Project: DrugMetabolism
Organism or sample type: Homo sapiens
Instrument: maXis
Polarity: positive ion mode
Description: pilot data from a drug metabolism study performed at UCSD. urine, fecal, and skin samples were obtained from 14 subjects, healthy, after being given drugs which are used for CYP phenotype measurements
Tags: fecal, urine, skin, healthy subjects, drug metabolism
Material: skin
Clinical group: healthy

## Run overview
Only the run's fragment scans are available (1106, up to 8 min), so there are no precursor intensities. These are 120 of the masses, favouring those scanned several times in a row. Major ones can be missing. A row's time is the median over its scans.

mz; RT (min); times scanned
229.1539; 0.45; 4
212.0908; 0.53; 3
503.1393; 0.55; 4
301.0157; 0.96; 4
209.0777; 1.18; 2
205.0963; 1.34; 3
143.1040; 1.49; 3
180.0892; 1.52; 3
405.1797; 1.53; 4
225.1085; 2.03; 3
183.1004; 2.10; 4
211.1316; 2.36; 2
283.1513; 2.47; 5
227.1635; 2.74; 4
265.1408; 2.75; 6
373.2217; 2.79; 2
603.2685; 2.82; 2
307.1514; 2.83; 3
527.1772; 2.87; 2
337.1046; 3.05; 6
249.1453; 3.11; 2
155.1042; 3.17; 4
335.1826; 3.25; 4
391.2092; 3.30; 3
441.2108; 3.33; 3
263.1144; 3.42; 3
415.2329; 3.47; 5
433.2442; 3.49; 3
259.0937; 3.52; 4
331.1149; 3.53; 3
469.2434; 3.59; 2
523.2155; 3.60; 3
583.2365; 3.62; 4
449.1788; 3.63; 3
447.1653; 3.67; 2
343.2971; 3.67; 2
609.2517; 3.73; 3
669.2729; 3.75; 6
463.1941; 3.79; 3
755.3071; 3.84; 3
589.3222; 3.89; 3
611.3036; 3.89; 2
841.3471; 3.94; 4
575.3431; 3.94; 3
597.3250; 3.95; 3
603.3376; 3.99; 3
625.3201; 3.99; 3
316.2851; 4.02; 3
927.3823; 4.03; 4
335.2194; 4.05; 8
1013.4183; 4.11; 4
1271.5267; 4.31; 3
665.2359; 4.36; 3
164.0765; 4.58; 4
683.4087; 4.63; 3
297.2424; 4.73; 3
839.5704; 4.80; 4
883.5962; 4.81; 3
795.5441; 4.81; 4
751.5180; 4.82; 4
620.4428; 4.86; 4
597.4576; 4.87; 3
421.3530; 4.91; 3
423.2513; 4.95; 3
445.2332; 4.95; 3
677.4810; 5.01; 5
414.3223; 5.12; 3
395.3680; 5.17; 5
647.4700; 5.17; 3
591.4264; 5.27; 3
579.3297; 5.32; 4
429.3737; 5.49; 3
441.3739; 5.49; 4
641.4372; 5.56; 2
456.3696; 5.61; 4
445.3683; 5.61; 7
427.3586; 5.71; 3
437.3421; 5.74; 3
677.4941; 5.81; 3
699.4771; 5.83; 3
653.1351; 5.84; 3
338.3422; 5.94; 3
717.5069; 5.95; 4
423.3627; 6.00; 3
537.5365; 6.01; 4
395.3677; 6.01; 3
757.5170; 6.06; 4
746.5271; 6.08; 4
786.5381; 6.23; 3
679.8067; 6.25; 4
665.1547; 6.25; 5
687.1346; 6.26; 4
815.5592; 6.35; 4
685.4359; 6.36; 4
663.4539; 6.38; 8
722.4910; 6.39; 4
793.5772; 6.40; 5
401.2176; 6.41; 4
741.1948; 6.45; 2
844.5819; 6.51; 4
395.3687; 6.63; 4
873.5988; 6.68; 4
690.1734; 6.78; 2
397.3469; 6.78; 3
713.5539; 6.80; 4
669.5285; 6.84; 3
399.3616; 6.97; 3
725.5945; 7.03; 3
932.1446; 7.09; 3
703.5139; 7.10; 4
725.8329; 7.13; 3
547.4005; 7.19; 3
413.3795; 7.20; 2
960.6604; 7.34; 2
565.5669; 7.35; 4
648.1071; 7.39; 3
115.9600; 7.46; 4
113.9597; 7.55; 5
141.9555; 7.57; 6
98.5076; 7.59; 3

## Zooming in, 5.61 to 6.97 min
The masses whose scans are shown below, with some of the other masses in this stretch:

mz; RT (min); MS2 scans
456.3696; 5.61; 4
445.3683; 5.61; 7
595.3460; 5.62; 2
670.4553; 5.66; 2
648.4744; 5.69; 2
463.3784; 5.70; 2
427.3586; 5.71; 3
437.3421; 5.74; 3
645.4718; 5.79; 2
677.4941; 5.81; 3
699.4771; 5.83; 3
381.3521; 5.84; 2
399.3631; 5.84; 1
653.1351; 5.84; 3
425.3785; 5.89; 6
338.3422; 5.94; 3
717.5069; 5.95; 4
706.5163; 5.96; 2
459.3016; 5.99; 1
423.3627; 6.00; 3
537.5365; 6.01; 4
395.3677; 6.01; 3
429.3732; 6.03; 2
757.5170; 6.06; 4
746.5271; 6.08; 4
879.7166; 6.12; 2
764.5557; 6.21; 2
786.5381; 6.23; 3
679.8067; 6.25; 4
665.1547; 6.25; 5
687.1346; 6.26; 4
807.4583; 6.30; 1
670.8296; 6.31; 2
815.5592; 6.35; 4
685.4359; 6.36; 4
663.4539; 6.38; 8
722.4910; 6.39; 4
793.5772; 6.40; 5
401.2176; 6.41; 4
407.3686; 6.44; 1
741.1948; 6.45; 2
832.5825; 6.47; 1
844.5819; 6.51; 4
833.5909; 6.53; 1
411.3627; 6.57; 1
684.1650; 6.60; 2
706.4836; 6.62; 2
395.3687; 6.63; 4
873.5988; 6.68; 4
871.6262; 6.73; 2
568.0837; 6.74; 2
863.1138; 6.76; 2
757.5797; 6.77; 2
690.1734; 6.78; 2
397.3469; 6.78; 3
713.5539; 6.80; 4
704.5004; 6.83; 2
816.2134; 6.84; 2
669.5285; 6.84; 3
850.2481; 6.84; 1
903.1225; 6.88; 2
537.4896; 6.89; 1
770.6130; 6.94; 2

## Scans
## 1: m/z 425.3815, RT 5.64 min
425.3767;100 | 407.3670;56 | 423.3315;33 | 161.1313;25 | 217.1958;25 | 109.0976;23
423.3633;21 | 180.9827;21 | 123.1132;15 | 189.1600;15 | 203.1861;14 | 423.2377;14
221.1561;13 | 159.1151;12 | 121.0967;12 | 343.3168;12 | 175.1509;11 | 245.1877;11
Ion formula C30H49O+; adduct and structure open. A better scan would help confirm this.

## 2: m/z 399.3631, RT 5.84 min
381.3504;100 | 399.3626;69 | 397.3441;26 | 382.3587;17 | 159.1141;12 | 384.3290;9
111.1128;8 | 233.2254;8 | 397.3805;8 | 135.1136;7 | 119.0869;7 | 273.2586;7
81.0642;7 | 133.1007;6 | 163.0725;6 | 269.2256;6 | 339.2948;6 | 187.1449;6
Ion formula probably C28H47O+. (p = 0.86). Likely class: Steroids and steroid derivatives.
Possible structures for C28H46O [M+H]+ (probability): fecosterol, C=C(CCC(C)C1CCC2C3=C(CCC21C)C1(C)CCC(O)CC1CC3)C(C)C (0.25); episterol, C=C(CCC(C)C1CCC2C3=CCC4CC(O)CCC4(C)C3CCC21C)C(C)C (0.15); ergosta-5,7-dien-3betabeta-ol, CC(C)C(C)CCC(C)C1CCC2C3=CC=C4CC(O)CCC4(C)C3CCC21C (0.06); CC(C)C(C)CCC(C)C1CC=C2C3=CCC4CC(O)CCC4(C)C3CCC21C (0.03); C=C1CCC(=CC=C2CCCC3(C)C2CCC3C(C)CCCC(C)(C)C)CC1O (0.03); other (0.48)
Peak assignments: 133.1007 = C10H13+; 233.2254 = C17H29+; 269.2256 = C20H29+; 273.2586 = C20H33+; 381.3504 = C28H45+; 399.3626 = C28H47O+ (precursor)

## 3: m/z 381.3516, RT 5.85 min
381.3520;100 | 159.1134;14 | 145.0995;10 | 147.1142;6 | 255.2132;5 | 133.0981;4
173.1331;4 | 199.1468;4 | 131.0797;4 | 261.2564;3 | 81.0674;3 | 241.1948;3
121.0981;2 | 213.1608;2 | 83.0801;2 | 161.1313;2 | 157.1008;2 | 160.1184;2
Ion formula probably C28H45+. A better scan would help confirm this.

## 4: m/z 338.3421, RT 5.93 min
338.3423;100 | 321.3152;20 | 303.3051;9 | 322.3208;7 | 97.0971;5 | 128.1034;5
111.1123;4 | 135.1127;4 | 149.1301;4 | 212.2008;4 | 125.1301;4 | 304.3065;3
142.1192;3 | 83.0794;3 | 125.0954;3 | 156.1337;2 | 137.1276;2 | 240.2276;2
Tentatively the lipid FA 22:1 amide (C22H43NO, [M+H]+). A better scan would help confirm this. (p = 0.51).
Peak assignments: 125.0954 = C8H13O+; 149.1301 = C11H17+; 212.2008 = C13H26NO+; 303.3051 = C22H39+; 321.3152 = C22H41O+; 338.3423 = C22H44NO+ (precursor)

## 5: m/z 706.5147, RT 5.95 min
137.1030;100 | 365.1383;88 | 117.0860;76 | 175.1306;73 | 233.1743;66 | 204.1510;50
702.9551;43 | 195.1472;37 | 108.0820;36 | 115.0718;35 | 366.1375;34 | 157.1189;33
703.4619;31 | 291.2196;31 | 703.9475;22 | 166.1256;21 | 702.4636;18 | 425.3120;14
Fragments with one fitting formula: 108.0820 C7H10N+.

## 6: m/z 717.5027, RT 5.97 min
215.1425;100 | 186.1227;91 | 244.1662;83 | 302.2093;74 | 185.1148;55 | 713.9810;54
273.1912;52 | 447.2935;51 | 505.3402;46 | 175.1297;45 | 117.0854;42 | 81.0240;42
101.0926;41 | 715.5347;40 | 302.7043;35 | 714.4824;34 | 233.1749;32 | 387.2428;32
Not annotated.

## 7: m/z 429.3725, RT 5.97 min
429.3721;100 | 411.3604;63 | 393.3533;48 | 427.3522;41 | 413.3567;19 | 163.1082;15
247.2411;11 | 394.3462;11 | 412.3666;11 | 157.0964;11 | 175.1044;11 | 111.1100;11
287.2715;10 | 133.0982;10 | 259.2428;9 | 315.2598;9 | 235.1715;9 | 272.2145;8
Ion formula C29H49O2+; adduct and structure open.

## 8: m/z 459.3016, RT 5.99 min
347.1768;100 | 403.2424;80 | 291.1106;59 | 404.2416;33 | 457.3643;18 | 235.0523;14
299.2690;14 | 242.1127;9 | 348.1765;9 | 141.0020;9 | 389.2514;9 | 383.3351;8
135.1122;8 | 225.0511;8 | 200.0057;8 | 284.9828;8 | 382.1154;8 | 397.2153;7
Ion formula probably C30H39N2O2+. A better scan would help confirm this. (p = 0.83).
Peak assignments: 135.1122 = C5H15N2O2+; 291.1106 = C18H15N2O2+; 347.1768 = C22H23N2O2+

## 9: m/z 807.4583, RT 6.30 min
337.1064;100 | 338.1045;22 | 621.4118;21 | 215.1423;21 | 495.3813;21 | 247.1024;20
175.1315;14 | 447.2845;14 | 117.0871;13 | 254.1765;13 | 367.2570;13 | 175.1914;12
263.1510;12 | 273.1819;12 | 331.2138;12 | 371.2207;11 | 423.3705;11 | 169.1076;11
Ion formula probably C42H73KO10P+. Another ion of the same compound would help confirm this. (p = 0.58).
Peak assignments: 175.1315 = C9H19O3+; 215.1423 = C15H19O+; 273.1819 = C18H25O2+

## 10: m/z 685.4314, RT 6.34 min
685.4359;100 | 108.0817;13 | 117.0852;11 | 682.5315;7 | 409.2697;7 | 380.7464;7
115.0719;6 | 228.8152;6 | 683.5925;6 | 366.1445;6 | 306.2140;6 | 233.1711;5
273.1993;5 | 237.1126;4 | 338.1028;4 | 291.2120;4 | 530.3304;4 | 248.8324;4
Ion formula C42H63NaO4P+; adduct and structure open. Another ion of the same compound would help confirm this.

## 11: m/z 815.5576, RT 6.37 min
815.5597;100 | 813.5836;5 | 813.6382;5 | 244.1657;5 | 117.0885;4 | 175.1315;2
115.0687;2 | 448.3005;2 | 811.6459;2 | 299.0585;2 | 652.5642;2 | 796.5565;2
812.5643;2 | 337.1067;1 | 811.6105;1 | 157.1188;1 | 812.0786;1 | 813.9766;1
Ion formula probably C46H81NaO8P+. Another ion of the same compound would help confirm this.

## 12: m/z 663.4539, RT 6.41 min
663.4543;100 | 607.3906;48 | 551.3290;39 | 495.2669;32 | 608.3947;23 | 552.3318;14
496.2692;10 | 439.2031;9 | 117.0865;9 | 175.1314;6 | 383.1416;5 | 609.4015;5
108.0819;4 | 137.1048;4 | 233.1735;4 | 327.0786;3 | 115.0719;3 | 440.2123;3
Tris(2,4-di-tert-butylphenyl)phosphate, C42H63O4P, [M+H]+, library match (level 2). SMILES CC(C)(C)c1ccc(OP(=O)(Oc2ccc(C(C)(C)C)cc2C(C)(C)C)Oc2ccc(C(C)(C)C)cc2C(C)(C)C)c(C(C)(C)C)c1. Compound class: Organic phosphoric acids and derivatives.
Peak assignments: 383.1416 = C22H24O4P+; 439.2031 = C26H32O4P+; 495.2669 = C30H40O4P+; 551.3290 = C34H48O4P+; 607.3906 = C38H56O4P+; 609.4015 = C38H58O4P+; 663.4543 = C42H64O4P+ (precursor)

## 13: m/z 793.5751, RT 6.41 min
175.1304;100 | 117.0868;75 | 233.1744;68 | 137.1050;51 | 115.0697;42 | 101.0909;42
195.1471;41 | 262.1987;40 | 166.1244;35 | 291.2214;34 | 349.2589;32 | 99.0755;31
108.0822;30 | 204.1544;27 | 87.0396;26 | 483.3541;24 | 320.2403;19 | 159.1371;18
Ion formula probably C46H82O8P+. Another ion of the same compound would help confirm this. Much of the strong signal is not assigned to this ion.

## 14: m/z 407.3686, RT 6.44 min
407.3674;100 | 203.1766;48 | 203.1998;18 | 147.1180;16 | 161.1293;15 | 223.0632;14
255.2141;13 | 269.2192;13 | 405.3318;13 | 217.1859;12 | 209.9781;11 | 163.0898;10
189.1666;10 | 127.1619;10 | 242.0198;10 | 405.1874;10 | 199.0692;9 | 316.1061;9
Ion formula probably C30H47+. A better scan would help confirm this.

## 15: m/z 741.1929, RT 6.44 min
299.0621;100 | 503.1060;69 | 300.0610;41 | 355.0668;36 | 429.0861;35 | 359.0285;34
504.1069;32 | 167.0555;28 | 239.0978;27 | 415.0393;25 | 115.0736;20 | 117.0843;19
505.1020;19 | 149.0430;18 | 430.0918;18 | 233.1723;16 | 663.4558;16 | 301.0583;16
Reads as siloxane background ion. A better scan would help confirm this. (p = 0.93)

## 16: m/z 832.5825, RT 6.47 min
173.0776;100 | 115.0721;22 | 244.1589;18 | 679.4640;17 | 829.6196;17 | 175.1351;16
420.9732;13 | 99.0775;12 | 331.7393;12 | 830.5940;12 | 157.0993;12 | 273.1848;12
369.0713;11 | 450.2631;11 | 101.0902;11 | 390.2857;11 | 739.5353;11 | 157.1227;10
Ion formula probably C48H83NO8P+. A better scan would help confirm this.

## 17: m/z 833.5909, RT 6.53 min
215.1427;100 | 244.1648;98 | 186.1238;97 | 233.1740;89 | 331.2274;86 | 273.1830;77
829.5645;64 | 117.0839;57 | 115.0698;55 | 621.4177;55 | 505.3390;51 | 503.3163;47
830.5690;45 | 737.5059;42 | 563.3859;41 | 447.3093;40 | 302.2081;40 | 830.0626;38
Tentatively the lipid PC 40:7 (C48H82NO8P, [M+H]+). What was isolated is the M+1 isotope of that ion. (p = 0.54)

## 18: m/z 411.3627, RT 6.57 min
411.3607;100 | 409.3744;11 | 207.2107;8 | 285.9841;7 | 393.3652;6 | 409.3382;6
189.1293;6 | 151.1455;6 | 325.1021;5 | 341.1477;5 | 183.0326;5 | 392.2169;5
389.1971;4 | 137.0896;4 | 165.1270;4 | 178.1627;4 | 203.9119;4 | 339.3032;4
Ion formula probably C29H47O+. A better scan would help confirm this.

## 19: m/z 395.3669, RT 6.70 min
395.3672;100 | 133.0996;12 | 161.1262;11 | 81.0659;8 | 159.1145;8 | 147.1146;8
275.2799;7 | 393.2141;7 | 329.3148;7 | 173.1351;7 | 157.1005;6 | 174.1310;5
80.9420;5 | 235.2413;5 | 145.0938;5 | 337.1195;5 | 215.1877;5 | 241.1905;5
Ion formula probably C29H47+. A better scan would help confirm this.

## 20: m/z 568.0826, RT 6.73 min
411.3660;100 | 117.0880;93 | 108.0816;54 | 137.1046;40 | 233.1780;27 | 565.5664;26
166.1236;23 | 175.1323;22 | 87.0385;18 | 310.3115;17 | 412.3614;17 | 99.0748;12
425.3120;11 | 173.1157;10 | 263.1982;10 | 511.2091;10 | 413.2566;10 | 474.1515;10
Fragments with one fitting formula: 166.1236 C10H16NO+, 108.0816 C7H10N+.

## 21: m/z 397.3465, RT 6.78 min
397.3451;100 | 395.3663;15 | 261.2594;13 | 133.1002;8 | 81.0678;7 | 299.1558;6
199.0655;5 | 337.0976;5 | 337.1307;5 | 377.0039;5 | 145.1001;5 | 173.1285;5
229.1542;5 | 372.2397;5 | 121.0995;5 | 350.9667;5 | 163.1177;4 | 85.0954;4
Ion formula probably C28H45O+.

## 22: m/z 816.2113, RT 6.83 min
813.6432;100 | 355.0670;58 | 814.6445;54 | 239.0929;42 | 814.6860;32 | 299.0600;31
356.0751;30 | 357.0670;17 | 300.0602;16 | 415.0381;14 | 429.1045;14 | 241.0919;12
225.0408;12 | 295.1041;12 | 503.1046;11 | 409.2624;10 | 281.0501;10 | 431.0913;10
Reads as siloxane background ion. A better scan would help confirm this. (p = 0.93)

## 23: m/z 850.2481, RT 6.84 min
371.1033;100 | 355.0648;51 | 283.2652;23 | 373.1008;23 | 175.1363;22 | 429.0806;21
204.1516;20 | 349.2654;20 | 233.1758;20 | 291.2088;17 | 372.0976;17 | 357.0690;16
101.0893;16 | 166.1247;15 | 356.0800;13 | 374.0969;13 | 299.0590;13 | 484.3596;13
Reads as siloxane background ion. A better scan would help confirm this. (p = 0.93)

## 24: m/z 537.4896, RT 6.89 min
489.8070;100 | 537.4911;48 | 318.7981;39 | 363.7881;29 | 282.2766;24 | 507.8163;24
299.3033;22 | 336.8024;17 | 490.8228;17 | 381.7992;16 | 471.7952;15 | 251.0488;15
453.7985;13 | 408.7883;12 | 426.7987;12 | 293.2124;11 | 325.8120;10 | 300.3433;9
Ion formula probably C34H65O4+. Another ion of the same compound would help confirm this. Much of the strong signal is not assigned to this ion.

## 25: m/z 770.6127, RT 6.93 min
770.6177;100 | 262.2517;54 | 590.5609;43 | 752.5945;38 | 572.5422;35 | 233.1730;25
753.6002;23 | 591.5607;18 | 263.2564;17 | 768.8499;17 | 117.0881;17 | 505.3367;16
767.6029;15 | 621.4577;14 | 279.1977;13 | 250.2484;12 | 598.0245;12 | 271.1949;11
Ion formula probably C44H84NO9+. (p = 0.75).
Peak assignments: 233.1730 = C12H25O4+; 262.2517 = C18H32N+; 505.3367 = C26H49O9+; 572.5422 = C38H70NO2+; 590.5609 = C42H72N+; 752.5945 = C44H82NO8+; 770.6177 = C44H84NO9+ (precursor)

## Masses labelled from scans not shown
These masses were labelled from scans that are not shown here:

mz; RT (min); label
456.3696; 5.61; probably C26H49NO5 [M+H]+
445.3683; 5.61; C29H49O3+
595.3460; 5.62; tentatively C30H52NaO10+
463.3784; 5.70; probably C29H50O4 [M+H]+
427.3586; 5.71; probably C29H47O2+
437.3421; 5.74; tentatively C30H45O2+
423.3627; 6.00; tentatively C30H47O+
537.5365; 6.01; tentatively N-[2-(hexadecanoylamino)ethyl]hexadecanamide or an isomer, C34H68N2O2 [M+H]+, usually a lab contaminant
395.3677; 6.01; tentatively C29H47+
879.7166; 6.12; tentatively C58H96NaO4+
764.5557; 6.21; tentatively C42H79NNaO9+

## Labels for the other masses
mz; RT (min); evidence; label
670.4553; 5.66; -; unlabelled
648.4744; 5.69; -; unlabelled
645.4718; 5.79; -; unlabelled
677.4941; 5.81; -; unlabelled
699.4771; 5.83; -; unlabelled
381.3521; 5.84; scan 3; tentatively C28H45+
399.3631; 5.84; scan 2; tentatively C28H47O+
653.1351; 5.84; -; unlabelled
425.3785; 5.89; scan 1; probably C30H49O+
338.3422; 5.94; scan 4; tentatively FA 22:1 amide, C22H43NO [M+H]+, usually a lab contaminant
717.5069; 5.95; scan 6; unlabelled
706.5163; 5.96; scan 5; unlabelled
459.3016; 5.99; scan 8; tentatively C30H39N2O2+
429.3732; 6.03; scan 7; probably C29H49O2+
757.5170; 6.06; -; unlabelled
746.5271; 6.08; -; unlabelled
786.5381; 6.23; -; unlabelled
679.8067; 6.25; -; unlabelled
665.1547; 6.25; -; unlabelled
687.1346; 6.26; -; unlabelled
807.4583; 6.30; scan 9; tentatively C42H73KO10P+
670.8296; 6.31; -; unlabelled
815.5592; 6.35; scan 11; tentatively C46H81NaO8P+
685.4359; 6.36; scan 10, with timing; probably [M+Na]+ of the molecule that gives 663.4539 (putatively Tris(2,4-di-tert-butylphenyl)phosphate), usually a lab contaminant
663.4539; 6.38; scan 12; putatively Tris(2,4-di-tert-butylphenyl)phosphate, C42H63O4P [M+H]+, usually a lab contaminant
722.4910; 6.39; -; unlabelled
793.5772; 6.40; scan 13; tentatively C46H82O8P+ (the spectrum may be mixed)
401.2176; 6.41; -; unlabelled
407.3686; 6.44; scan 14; tentatively C30H47+
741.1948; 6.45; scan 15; probably a siloxane background ion
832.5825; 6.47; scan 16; tentatively C48H83NO8P+
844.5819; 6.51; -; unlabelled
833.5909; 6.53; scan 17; perhaps an isotope peak of C48H83NO8P+
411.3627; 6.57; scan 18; tentatively C29H47O+
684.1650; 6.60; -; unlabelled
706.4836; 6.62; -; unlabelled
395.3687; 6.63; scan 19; tentatively C29H47+
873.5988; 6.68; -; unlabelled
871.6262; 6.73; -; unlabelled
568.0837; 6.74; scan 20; unlabelled
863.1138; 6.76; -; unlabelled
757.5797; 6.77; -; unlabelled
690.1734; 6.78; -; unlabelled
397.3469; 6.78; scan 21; tentatively C28H45O+
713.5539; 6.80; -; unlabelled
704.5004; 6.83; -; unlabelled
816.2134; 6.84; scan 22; probably a siloxane background ion
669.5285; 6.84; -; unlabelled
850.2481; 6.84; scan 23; probably a siloxane background ion
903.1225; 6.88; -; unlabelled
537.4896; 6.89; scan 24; tentatively C34H65O4+ (the spectrum may be mixed)
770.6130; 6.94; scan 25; tentatively C44H84NO9+

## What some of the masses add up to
- At 6.38 min, 2 masses probably come from one molecule, putatively Tris(2,4-di-tert-butylphenyl)phosphate (C42H63O4P), usually a lab contaminant: 663.4539 [M+H]+ and 685.4359 [M+Na]+.